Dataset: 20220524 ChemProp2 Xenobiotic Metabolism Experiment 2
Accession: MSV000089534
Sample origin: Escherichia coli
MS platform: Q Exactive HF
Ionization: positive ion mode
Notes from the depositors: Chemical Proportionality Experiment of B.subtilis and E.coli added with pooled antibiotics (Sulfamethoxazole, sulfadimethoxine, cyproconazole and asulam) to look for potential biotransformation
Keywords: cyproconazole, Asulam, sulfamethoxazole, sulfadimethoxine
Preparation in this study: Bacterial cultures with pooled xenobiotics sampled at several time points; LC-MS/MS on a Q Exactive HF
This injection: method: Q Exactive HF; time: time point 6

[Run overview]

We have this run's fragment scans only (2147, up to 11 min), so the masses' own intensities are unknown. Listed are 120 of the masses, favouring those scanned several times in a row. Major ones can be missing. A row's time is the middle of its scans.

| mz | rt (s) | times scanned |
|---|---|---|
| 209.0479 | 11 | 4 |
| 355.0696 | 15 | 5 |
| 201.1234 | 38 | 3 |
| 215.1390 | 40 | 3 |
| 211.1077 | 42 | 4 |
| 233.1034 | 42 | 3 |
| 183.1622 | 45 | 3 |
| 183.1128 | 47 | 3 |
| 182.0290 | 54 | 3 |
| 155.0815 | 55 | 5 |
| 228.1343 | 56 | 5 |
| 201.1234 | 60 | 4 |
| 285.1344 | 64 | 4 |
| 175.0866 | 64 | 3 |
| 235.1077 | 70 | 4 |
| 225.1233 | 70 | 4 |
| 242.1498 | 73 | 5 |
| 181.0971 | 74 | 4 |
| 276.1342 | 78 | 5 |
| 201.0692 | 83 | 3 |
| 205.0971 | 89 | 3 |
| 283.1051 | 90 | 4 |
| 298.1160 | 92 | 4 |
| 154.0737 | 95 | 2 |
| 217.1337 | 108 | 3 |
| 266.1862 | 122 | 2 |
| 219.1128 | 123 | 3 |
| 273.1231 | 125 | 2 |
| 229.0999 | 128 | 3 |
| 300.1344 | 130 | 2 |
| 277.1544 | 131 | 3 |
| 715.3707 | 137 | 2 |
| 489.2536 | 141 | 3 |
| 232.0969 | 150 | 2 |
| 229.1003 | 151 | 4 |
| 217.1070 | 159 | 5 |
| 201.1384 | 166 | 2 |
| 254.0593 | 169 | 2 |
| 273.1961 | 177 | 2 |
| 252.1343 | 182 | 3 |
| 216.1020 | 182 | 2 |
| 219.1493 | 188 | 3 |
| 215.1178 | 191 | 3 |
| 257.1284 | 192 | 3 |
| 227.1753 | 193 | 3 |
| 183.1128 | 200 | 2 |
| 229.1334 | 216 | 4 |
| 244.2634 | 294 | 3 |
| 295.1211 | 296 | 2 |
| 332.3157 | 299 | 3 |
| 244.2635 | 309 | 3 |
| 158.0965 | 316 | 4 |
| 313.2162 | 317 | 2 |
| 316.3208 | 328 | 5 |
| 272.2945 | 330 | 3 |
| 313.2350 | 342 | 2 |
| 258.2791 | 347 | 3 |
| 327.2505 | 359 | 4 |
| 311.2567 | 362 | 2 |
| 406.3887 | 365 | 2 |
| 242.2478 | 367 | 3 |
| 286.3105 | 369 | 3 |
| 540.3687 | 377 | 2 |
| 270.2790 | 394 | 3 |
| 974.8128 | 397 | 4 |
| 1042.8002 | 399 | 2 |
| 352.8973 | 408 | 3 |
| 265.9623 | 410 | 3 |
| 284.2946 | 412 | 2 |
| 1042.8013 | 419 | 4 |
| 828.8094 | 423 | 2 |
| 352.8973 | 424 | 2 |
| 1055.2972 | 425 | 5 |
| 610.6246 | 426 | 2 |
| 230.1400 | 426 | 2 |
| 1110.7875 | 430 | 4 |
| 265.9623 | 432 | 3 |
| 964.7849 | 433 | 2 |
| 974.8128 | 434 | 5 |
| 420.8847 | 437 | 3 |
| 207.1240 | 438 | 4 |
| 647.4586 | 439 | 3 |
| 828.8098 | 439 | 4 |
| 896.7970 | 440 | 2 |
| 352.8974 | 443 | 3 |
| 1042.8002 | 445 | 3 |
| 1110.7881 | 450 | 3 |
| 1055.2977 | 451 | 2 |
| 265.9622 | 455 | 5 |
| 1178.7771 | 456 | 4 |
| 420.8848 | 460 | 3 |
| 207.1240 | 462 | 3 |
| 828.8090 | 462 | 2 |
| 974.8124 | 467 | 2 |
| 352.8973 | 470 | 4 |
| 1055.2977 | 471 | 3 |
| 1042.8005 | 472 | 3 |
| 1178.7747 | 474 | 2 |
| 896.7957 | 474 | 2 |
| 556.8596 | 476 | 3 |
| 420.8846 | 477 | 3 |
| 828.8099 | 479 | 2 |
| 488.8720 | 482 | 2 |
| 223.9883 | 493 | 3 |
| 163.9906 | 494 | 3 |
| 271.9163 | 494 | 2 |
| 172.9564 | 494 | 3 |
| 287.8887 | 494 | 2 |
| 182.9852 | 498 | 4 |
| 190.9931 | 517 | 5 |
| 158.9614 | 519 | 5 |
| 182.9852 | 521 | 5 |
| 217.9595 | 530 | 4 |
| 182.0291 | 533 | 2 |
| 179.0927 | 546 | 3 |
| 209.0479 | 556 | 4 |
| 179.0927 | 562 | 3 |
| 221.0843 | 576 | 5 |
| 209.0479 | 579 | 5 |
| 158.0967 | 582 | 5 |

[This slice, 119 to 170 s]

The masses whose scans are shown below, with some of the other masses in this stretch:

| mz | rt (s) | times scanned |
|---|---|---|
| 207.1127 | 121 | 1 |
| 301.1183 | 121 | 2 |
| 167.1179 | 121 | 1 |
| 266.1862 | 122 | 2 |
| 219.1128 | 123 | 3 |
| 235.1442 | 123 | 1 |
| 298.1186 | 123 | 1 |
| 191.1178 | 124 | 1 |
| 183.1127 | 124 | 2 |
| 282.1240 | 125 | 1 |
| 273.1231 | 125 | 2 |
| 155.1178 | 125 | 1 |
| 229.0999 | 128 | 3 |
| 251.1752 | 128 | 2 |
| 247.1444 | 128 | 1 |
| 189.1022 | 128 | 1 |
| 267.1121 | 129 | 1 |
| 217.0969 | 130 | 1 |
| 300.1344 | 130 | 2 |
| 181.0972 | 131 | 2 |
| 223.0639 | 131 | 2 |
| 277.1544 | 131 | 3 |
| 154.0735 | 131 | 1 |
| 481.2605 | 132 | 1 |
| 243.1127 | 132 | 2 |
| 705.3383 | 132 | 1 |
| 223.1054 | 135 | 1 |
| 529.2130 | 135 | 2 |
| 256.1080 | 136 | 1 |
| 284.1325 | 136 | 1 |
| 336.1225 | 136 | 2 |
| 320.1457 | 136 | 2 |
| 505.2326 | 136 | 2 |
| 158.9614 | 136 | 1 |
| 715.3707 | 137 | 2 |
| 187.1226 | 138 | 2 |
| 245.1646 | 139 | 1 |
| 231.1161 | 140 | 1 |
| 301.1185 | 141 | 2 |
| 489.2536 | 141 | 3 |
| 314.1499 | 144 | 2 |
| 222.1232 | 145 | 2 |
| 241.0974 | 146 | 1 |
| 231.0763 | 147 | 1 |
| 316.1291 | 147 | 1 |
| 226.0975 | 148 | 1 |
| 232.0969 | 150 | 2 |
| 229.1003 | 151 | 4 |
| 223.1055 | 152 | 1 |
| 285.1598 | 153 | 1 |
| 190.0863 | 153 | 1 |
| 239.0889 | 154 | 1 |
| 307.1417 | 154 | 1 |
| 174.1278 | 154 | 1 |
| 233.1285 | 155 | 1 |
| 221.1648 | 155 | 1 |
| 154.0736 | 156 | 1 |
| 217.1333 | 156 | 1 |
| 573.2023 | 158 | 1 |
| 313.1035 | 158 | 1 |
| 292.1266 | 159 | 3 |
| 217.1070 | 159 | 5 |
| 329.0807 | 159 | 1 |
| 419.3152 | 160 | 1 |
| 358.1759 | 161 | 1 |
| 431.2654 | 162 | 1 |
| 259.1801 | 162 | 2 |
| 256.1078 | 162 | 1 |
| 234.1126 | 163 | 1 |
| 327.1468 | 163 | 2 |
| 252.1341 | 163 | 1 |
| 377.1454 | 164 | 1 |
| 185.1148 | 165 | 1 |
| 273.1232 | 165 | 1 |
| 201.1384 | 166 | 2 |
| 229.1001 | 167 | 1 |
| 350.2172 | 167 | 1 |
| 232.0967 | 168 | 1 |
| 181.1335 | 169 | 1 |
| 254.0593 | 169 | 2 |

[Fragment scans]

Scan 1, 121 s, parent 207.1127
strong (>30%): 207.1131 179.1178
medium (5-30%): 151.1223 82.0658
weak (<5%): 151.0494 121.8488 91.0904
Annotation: The ion is C11H15N2O2+. Confidence 0.99.
Structure candidates for C11H16N2O3 [M+H-H2O]+, most likely first:
O=C(O)C1CCCN1C(=O)C1=NCCCC1 (in silico) (0.13)
other (0.87)
Peak assignments:
m/z 207.1131 C11H15N2O2+ (precursor)
m/z 179.1178 C10H15N2O+ loss of CO
m/z 151.1223 C9H15N2+ loss of C2O2
m/z 82.0658 C5H8N+

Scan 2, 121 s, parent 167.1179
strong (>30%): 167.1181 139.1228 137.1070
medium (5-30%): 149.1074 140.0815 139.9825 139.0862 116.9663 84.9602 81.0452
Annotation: The ion is C9H15N2O+. Confidence 0.99.
Peak assignments:
m/z 167.1181 C9H15N2O+ (precursor)
m/z 149.1074 C9H13N2+ loss of H2O
m/z 139.1228 C8H15N2+ loss of CO
m/z 139.0862 C7H11N2O+ loss of C2H4
m/z 137.1070 C8H13N2+ loss of CH2O
m/z 81.0452 C4H5N2+ loss of C5H10O

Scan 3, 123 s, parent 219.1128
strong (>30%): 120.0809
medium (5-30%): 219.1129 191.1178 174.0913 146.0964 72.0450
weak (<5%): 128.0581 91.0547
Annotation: The ion is C12H15N2O2+. Confidence 1.00. Class: Carboxylic acids and derivatives.
Structure candidates for C12H14N2O2 [M+H]+, most likely first:
Cyclo(L-Phe-Ala), CC1NC(=O)C(Cc2ccccc2)NC1=O (0.46)
other (0.54)
Peak assignments:
m/z 219.1129 C12H15N2O2+ (precursor)
m/z 191.1178 C11H15N2O+ loss of CO
m/z 174.0913 C11H12NO+ loss of CH3NO
m/z 146.0964 C10H12N+ loss of C2H3NO2
m/z 120.0809 C8H10N+ loss of C4H5NO2
m/z 72.0450 C3H6NO+

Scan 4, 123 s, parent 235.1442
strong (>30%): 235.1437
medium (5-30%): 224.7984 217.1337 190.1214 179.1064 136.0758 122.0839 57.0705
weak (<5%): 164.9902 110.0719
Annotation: The ion is C13H19N2O2+. Confidence 0.97.
Peak assignments:
m/z 235.1437 C13H19N2O2+ (precursor)
m/z 217.1337 C13H17N2O+ loss of H2O
m/z 179.1064 C11H15O2+ loss of C2H4N2
m/z 136.0758 C8H10NO+ loss of C5H9NO
m/z 122.0839 C7H10N2+•
m/z 57.0705 C4H9+

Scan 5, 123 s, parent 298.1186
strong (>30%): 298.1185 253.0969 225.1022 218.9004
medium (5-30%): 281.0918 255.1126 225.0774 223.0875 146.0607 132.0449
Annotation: Ion C16H16N3O3+, likely [M+H]+ of C16H15N3O3; structure open. Confidence 0.91.
Peak assignments:
m/z 298.1185 C16H16N3O3+ (precursor)
m/z 281.0918 C16H13N2O3+ loss of NH3
m/z 255.1126 C15H15N2O2+ loss of HNCO
m/z 253.0969 C15H13N2O2+ loss of CH3NO
m/z 225.1022 C14H13N2O+ loss of C2H3NO2
m/z 223.0875 C14H11N2O+ loss of C2H5NO2
m/z 146.0607 C9H8NO+
m/z 132.0449 C8H6NO+

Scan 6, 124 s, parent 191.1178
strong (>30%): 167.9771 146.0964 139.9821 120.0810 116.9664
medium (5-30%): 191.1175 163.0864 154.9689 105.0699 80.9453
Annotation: The ion is C11H15N2O+. Confidence 1.00.
Peak assignments:
m/z 191.1175 C11H15N2O+ (precursor)
m/z 163.0864 C9H11N2O+ loss of C2H4
m/z 146.0964 C10H12N+ loss of CH3NO
m/z 120.0810 C8H10N+ loss of C3H5NO
m/z 105.0699 C8H9+ loss of C3H6N2O

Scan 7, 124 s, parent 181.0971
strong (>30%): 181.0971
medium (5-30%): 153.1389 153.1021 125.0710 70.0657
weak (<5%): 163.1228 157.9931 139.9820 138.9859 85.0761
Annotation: The ion is C9H13N2O2+. May be an in-source fragment. Confidence 0.98.
Peak assignments:
m/z 181.0971 C9H13N2O2+ (precursor)
m/z 153.1021 C8H13N2O+ loss of CO
m/z 125.0710 C6H9N2O+ loss of C3H4O
m/z 85.0761 C4H9N2+ loss of C5H4O2
m/z 70.0657 C4H8N+

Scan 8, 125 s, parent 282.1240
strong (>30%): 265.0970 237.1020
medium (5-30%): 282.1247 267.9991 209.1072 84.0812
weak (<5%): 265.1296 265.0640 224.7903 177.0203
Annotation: The ion is C16H16N3O2+. Confidence 1.00.
Peak assignments:
m/z 282.1247 C16H16N3O2+ (precursor)
m/z 265.0970 C16H13N2O2+ loss of NH3
m/z 237.1020 C15H13N2O+ loss of CH3NO
m/z 209.1072 C14H13N2+ loss of C2H3NO2
m/z 84.0812 C5H10N+

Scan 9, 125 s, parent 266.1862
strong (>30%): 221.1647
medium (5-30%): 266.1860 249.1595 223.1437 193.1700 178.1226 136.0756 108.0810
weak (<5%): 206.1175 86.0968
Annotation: Best ion formula, uncertain: C14H24N3O2+. Confidence 0.82.
Peak assignments:
m/z 266.1860 C14H24N3O2+ (precursor)
m/z 249.1595 C14H21N2O2+ loss of NH3
m/z 223.1437 C12H19N2O2+ loss of C2H5N
m/z 221.1647 C13H21N2O+ loss of CH3NO
m/z 193.1700 C12H21N2+ loss of C2H3NO2
m/z 178.1226 C11H16NO+ loss of C3H8N2O
m/z 136.0756 C8H10NO+
m/z 108.0810 C7H10N+
m/z 86.0968 C5H12N+

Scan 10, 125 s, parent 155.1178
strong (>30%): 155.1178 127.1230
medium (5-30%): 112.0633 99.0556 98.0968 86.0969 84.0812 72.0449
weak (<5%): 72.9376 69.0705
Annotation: The ion is C8H15N2O+. Confidence 1.00.
Peak assignments:
m/z 155.1178 C8H15N2O+ (precursor)
m/z 127.1230 C7H15N2+ loss of CO
m/z 99.0556 C4H7N2O+ loss of C4H8
m/z 98.0968 C6H12N+ loss of C2H3NO
m/z 86.0969 C5H12N+ loss of C3H3NO
m/z 84.0812 C5H10N+ loss of C3H5NO
m/z 72.0449 C3H6NO+ loss of C5H9N
m/z 69.0705 C5H9+ loss of C3H6N2O

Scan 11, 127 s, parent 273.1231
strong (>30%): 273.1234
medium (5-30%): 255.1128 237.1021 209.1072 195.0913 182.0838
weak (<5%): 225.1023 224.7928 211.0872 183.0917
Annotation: Ion C15H17N2O3+, likely [M+H]+ of C15H16N2O3; structure open. Confidence 0.98.
Structure candidates for C15H16N2O3 [M+H]+, most likely first:
OCC(O)C(O)Cc1nccc2c1[nH]c1ccccc12 (in silico) (0.19)
4-(9H-Pyrido[3,4-b]indol-1-yl)-1,2,4-butanetriol, OCC(O)CC(O)c1nccc2c1[nH]c1ccccc12 (0.04)
other (0.77)
Peak assignments:
m/z 273.1234 C15H17N2O3+ (precursor)
m/z 255.1128 C15H15N2O2+ loss of H2O
m/z 237.1021 C15H13N2O+ loss of 2 H2O
m/z 225.1023 C14H13N2O+ loss of CH4O2
m/z 211.0872 C13H11N2O+ loss of C2H6O2
m/z 209.1072 C14H13N2+ loss of CH2O2 + H2O
m/z 195.0913 C13H11N2+ loss of C2H6O3
m/z 183.0917 C12H11N2+ loss of C3H6O3
m/z 182.0838 C12H10N2+•

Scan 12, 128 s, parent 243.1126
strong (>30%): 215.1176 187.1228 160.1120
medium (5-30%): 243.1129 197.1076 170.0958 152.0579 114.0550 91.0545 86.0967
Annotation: The ion is C14H15N2O2+. Confidence 0.99.
Peak assignments:
m/z 243.1129 C14H15N2O2+ (precursor)
m/z 215.1176 C13H15N2O+ loss of CO
m/z 197.1076 C13H13N2+ loss of CH2O2
m/z 187.1228 C12H15N2+ loss of C2O2
m/z 170.0958 C12H12N+ loss of C2H3NO2
m/z 160.1120 C11H14N+ loss of C3HNO2
m/z 152.0579 C7H8N2O2+•
m/z 114.0550 C5H8NO2+
m/z 91.0545 C7H7+

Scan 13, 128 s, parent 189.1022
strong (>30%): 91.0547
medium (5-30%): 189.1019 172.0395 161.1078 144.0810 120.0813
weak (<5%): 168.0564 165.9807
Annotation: The ion is C11H13N2O+. May be an in-source fragment. Confidence 0.97.
Peak assignments:
m/z 189.1019 C11H13N2O+ (precursor)
m/z 161.1078 C10H13N2+ loss of CO
m/z 144.0810 C10H10N+ loss of CH3NO
m/z 120.0813 C8H10N+ loss of C3H3NO
m/z 91.0547 C7H7+ loss of C4H6N2O

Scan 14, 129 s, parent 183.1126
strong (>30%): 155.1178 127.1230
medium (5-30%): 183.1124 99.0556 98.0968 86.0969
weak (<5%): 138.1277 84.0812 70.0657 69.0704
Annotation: The ion is C9H15N2O2+. Confidence 0.97.
Structure candidates for C9H14N2O2 [M+H]+, most likely first:
Cyclo(dehydroala-Leu), C=C1NC(=O)C(CC(C)C)NC1=O (0.22)
Cyclo-(dehydroAla-Ile), C=C1NC(=O)C(C(C)CC)NC1=O (0.04)
other (0.74)
Peak assignments:
m/z 183.1124 C9H15N2O2+ (precursor)
m/z 155.1178 C8H15N2O+ loss of CO
m/z 127.1230 C7H15N2+ loss of C2O2
m/z 99.0556 C4H7N2O+ loss of C5H8O
m/z 98.0968 C6H12N+ loss of C3H3NO2
m/z 86.0969 C5H12N+ loss of C4H3NO2
m/z 84.0812 C5H10N+ loss of C4H5NO2
m/z 70.0657 C4H8N+
m/z 69.0704 C5H9+

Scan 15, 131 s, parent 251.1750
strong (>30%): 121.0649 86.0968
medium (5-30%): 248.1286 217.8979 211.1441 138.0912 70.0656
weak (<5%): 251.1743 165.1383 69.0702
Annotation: Ion C14H23N2O2+, likely [M+H]+ of C14H22N2O2; structure open. Confidence 0.97. Class: Carboxylic acids and derivatives.
Peak assignments:
m/z 251.1743 C14H23N2O2+ (precursor)
m/z 211.1441 C11H19N2O2+ loss of C3H4
m/z 138.0912 C8H12NO+
m/z 121.0649 C8H9O+
m/z 86.0968 C5H12N+
m/z 70.0656 C4H8N+

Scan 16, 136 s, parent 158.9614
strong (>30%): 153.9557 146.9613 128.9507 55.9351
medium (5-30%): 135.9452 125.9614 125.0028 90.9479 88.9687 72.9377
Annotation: Reads as salt cluster ion. Confidence 0.80.

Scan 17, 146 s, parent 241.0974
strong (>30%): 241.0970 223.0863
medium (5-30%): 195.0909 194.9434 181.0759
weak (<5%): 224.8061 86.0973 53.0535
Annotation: Ion C14H13N2O2+, likely [M+H]+ of C14H12N2O2; structure open. Confidence 0.82.
Structure candidates for C14H12N2O2 [M+H]+, most likely first:
O=C(O)CCc1nccc2c1[nH]c1ccccc12 (0.15)
other (0.85)
Peak assignments:
m/z 241.0970 C14H13N2O2+ (precursor)
m/z 223.0863 C14H11N2O+ loss of H2O
m/z 181.0759 C12H9N2+ loss of C2H4O2

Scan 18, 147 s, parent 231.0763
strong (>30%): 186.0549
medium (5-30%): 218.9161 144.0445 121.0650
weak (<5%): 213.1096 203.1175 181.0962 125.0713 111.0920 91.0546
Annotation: Ion C12H11N2O3+, likely [M+H]+ of C12H10N2O3; structure open. Confidence 0.76.
Peak assignments:
m/z 186.0549 C11H8NO2+ loss of CH3NO
m/z 144.0445 C9H6NO+ loss of C3H5NO2
m/z 121.0650 C8H9O+

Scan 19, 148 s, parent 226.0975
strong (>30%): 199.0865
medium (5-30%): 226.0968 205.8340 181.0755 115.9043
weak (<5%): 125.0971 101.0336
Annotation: Ion C13H12N3O+, likely [M+H]+ of C13H11N3O; structure open. Confidence 0.81.
Peak assignments:
m/z 226.0968 C13H12N3O+ (precursor)
m/z 199.0865 C12H11N2O+ loss of HCN
m/z 181.0755 C12H9N2+ loss of CH3NO

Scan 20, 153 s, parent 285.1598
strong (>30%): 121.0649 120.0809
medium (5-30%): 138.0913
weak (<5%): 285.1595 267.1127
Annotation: [M+H]+ of C17H20N2O2; best candidate, uncertain: 2-amino-N-[2-(4-hydroxyphenyl)ethyl]-3-phenylpropanamide, NC(Cc1ccccc1)C(=O)NCCc1ccc(O)cc1. Confidence 0.63.
Structure candidates for C17H20N2O2 [M+H]+, most likely first:
2-amino-N-[2-(4-hydroxyphenyl)ethyl]-3-phenylpropanamide, NC(Cc1ccccc1)C(=O)NCCc1ccc(O)cc1 (0.63)
other (0.37)
Peak assignments:
m/z 285.1595 C17H21N2O2+ (precursor)
m/z 138.0913 C8H12NO+
m/z 121.0649 C8H9O+
m/z 120.0809 C8H10N+

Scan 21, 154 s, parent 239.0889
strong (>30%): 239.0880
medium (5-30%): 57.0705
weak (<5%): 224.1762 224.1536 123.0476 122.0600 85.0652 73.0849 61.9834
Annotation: Best ion formula, uncertain: C10H16NaO5+. This ion alone may not settle the call.

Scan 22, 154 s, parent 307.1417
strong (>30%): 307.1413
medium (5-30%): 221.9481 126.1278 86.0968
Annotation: Comes out with scan 20, and together they fit one molecule, C17H20N2O2, as [M+H]+ there and [M+Na]+ here. [M+Na]+ of C17H20N2O2; best candidate, uncertain: 2-amino-N-[2-(4-hydroxyphenyl)ethyl]-3-phenylpropanamide, NC(Cc1ccccc1)C(=O)NCCc1ccc(O)cc1. Confidence 0.57. Class: Carboxylic acids and derivatives. This ion alone may not settle the call.
Peak assignments:
m/z 307.1413 C17H20N2NaO2+ (precursor)
m/z 126.1278 C8H16N+
m/z 86.0968 C5H12N+

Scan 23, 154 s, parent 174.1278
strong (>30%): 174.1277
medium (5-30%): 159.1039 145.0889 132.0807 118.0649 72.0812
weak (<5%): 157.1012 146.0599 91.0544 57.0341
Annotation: [M+H]+ of C12H15N, probably 2,2,4-Trimethyl-1,2-dihydroquinoline, CC1=CC(C)(C)Nc2ccccc21. Confidence 0.74.
Structure candidates for C12H15N [M+H]+, most likely first:
2,2,4-Trimethyl-1,2-dihydroquinoline, CC1=CC(C)(C)Nc2ccccc21 (0.74)
other (0.26)
Peak assignments:
m/z 174.1277 C12H16N+ (precursor)
m/z 159.1039 C11H13N+•
m/z 157.1012 C12H13+ loss of NH3
m/z 145.0889 C10H11N+•
m/z 132.0807 C9H10N+ loss of C3H6
m/z 118.0649 C8H8N+ loss of C4H8
m/z 91.0544 C7H7+ loss of C5H9N
m/z 72.0812 C4H10N+

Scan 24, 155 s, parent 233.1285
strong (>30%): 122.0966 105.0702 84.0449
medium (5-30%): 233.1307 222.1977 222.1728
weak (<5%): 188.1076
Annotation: [M+H]+ of C13H16N2O2, probably 5-oxo-N-(2-phenylethyl)pyrrolidine-2-carboxamide, O=C1CCC(C(=O)NCCc2ccccc2)N1. Confidence 0.75. Class: Carboxylic acids and derivatives.
Structure candidates for C13H16N2O2 [M+H]+, most likely first:
5-oxo-N-(2-phenylethyl)pyrrolidine-2-carboxamide, O=C1CCC(C(=O)NCCc2ccccc2)N1 (0.75)
other (0.25)
Peak assignments:
m/z 233.1307 C13H17N2O2+ (precursor)
m/z 122.0966 C8H12N+ from *NCCc1ccccc1
m/z 105.0702 C8H9+ from *CCc1ccccc1
m/z 84.0449 C4H6NO+ from *C1CCC(=O)N1

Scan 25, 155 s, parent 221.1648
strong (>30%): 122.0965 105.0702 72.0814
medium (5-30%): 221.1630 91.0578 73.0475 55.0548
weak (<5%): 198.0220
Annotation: [M+H]+ of C13H20N2O, probably 2-amino-3-methyl-N-(2-phenylethyl)butanamide, CC(C)C(N)C(=O)NCCc1ccccc1. Confidence 0.72. Class: Carboxylic acids and derivatives.
Structure candidates for C13H20N2O [M+H]+, most likely first:
2-amino-3-methyl-N-(2-phenylethyl)butanamide, CC(C)C(N)C(=O)NCCc1ccccc1 (0.72)
other (0.28)
Peak assignments:
m/z 221.1630 C13H21N2O+ (precursor)
m/z 122.0965 C8H12N+ from *NCCc1ccccc1
m/z 105.0702 C8H9+ from *CCc1ccccc1
m/z 72.0814 C4H10N+ valine immonium
m/z 55.0548 C4H7+

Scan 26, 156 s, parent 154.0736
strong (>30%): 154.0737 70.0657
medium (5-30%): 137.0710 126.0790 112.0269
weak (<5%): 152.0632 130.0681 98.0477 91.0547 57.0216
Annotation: Losses from the precursor: C3H6 to 112.0269. By mass alone: 137.0710 C7H9N2O+.

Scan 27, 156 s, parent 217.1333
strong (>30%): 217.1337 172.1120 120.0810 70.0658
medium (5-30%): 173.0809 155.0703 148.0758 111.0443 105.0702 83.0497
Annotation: Ion C13H17N2O+, likely [M+H]+ of C13H16N2O; structure open. Confidence 0.76.
Peak assignments:
m/z 217.1337 C13H17N2O+ (precursor)
m/z 172.1120 C12H14N+ loss of CH3NO
m/z 148.0758 C9H10NO+ loss of C4H7N
m/z 120.0810 C8H10N+ loss of C5H7NO
m/z 105.0702 C8H9+
m/z 83.0497 C5H7O+
m/z 70.0658 C4H8N+

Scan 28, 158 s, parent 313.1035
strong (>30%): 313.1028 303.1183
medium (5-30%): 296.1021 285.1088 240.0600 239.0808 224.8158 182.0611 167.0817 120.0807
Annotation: Losses from the precursor: CO to 285.1088. By mass alone: 167.0817 C8H11N2O2+, 120.0807 C8H10N+.

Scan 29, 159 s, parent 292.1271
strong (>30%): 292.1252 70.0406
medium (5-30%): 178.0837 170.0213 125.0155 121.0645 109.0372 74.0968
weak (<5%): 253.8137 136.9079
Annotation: By mass alone: 121.0645 C8H9O+, 74.0968 C4H12N+, 70.0406 C2H4N3+.

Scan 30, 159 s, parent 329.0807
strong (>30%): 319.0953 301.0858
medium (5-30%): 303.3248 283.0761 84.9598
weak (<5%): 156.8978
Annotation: Best ion formula, uncertain: C21H13O4+. Confidence 0.63.
Peak assignments:
m/z 301.0858 C20H13O3+ loss of CO
m/z 283.0761 C20H11O2+ loss of CH2O2

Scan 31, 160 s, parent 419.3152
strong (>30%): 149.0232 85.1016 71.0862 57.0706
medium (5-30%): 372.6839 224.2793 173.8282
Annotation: Ion C26H43O4+, likely [M+H]+ of C26H42O4; structure open. Confidence 0.97.
Peak assignments:
m/z 149.0232 C8H5O3+
m/z 85.1016 C6H13+
m/z 71.0862 C5H11+
m/z 57.0706 C4H9+

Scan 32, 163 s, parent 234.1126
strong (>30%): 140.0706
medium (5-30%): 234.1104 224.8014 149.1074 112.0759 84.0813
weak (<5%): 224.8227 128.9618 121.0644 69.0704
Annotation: Ion C13H16NO3+, likely [M+H]+ of C13H15NO3; structure open. Confidence 0.72.
Structure candidates for C13H15NO3 [M+H]+, most likely first:
1-(2-phenoxyethyl)piperidine-2,6-dione, O=C1CCCC(=O)N1CCOc1ccccc1 (0.17)
other (0.83)
Peak assignments:
m/z 234.1104 C13H16NO3+ (precursor)
m/z 140.0706 C7H10NO2+ loss of C6H6O
m/z 112.0759 C6H10NO+
m/z 84.0813 C5H10N+

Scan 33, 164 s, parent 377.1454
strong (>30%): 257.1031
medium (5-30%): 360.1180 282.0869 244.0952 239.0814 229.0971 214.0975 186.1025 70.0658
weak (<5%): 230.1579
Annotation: [M+H]+ of C17H20N4O6, probably Riboflavin, Cc1cc2nc3c(=O)[nH]c(=O)nc-3n(CC(O)C(O)C(O)CO)c2cc1C. Confidence 0.81.
Structure candidates for C17H20N4O6 [M+H]+, most likely first:
Riboflavin, Cc1cc2nc3c(=O)[nH]c(=O)nc-3n(CC(O)C(O)C(O)CO)c2cc1C (0.81)
other (0.19)
Peak assignments:
m/z 282.0869 C15H12N3O3+
m/z 239.0814 C14H11N2O2+
m/z 229.0971 C13H13N2O2+
m/z 214.0975 C12H12N3O+
m/z 186.1025 C11H12N3+
m/z 70.0658 C4H8N+

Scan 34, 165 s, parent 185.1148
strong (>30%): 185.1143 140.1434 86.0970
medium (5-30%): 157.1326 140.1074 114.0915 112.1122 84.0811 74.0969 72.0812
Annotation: By mass alone: 140.1074 C8H14NO+, 114.0915 C6H12NO+, 112.1122 C7H14N+, 74.0969 C4H12N+.

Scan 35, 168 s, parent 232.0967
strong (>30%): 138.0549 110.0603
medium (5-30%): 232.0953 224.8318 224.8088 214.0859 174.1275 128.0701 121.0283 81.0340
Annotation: Ion C13H14NO3+, likely [M+H]+ of C13H13NO3; structure open. Confidence 0.75.
Structure candidates for C13H13NO3 [M+H]+, most likely first:
C#CCCC(=O)NCC(=O)Oc1ccccc1 (in silico) (0.13)
O=C1NCCC=C1CC(=O)c1ccc(O)cc1 (0.12)
other (0.75)
Peak assignments:
m/z 232.0953 C13H14NO3+ (precursor)
m/z 214.0859 C13H12NO2+ loss of H2O
m/z 138.0549 C7H8NO2+ loss of C6H6O
m/z 128.0701 C6H10NO2+
m/z 121.0283 C7H5O2+
m/z 110.0603 C6H8NO+
m/z 81.0340 C5H5O+

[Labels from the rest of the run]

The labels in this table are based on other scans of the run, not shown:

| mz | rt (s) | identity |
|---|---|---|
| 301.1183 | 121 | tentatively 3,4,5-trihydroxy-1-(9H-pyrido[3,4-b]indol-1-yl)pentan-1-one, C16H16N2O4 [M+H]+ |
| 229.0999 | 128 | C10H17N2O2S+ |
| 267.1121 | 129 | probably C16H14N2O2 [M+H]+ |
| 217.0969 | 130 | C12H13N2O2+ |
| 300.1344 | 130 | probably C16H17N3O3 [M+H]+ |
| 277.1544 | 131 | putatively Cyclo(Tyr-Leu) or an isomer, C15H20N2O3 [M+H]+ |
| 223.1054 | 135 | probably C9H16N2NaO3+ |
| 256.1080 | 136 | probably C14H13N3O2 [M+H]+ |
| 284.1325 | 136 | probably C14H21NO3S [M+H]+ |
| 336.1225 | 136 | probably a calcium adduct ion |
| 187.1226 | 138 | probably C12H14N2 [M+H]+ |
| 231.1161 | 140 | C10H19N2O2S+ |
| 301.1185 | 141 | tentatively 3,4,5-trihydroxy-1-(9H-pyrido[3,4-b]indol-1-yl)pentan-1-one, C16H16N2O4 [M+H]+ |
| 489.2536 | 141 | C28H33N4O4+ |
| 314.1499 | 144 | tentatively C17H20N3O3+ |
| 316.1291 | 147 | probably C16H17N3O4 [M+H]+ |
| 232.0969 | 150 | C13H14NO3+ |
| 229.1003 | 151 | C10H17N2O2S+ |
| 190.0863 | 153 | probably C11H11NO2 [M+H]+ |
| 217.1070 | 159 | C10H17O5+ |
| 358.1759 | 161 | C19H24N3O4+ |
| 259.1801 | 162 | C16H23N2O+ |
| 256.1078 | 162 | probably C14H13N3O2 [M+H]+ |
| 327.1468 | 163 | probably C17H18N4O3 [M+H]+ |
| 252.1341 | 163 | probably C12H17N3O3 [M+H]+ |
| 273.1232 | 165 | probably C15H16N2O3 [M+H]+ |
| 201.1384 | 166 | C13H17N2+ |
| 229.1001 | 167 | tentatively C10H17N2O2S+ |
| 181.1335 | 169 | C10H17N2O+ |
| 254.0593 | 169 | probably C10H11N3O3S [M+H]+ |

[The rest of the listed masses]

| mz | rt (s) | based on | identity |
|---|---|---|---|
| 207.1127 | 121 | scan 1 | C11H15N2O2+ |
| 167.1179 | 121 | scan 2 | C9H15N2O+ |
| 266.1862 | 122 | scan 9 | tentatively C14H24N3O2+ |
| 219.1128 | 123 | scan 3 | C12H15N2O2+ |
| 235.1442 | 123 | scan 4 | C13H19N2O2+ |
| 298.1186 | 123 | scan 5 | probably C16H15N3O3 [M+H]+ |
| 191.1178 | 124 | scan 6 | C11H15N2O+ |
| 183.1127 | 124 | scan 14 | C9H15N2O2+ |
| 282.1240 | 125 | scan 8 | C16H16N3O2+ |
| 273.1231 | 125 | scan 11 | probably C15H16N2O3 [M+H]+ |
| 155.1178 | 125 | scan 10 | C8H15N2O+ |
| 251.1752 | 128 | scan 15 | probably C14H22N2O2 [M+H]+ |
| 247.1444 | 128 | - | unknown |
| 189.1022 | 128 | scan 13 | C11H13N2O+ |
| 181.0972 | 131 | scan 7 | probably C9H13N2O2+ |
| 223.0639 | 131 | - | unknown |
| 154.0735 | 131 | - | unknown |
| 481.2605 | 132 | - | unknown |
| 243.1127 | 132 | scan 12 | C14H15N2O2+ |
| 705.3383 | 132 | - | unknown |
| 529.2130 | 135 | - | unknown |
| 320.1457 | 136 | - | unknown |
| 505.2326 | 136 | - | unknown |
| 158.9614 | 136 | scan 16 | probably a salt cluster ion |
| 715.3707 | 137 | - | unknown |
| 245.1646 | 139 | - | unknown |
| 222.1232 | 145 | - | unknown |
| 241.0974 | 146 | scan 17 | probably C14H12N2O2 [M+H]+ |
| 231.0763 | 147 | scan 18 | probably C12H10N2O3 [M+H]+ |
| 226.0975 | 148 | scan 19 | probably C13H11N3O [M+H]+ |
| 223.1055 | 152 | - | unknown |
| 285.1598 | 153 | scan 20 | tentatively 2-amino-N-[2-(4-hydroxyphenyl)ethyl]-3-phenylpropanamide, C17H20N2O2 [M+H]+ |
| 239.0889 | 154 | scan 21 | tentatively C10H16NaO5+ |
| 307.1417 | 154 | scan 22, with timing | probably [M+Na]+ of the molecule that gives 285.1598 (C17H20N2O2) |
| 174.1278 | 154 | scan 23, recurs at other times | likely 2,2,4-Trimethyl-1,2-dihydroquinoline, C12H15N [M+H]+, usually a lab contaminant (perhaps background, or a peak's tail) |
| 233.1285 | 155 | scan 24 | likely 5-oxo-N-(2-phenylethyl)pyrrolidine-2-carboxamide, C13H16N2O2 [M+H]+ |
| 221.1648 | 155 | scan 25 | likely 2-amino-3-methyl-N-(2-phenylethyl)butanamide, C13H20N2O [M+H]+ |
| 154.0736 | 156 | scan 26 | unknown |
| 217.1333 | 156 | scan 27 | probably C13H16N2O [M+H]+ |
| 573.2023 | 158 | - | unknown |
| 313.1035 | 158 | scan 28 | unknown |
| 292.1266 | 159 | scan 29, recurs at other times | unknown (perhaps background, or a peak's tail) |
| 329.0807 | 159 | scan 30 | tentatively C21H13O4+ |
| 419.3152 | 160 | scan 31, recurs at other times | probably C26H42O4 [M+H]+ (perhaps background, or a peak's tail) |
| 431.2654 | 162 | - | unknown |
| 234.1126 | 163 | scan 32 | probably C13H15NO3 [M+H]+ |
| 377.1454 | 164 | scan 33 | likely Riboflavin, C17H20N4O6 [M+H]+ |
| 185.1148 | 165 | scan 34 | unknown |
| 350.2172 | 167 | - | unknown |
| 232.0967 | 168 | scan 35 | probably C13H13NO3 [M+H]+ |

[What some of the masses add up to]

- At 153 s, 2 masses probably come from one molecule, tentatively 2-amino-N-[2-(4-hydroxyphenyl)ethyl]-3-phenylpropanamide (C17H20N2O2): 285.1598 [M+H]+ and 307.1417 [M+Na]+.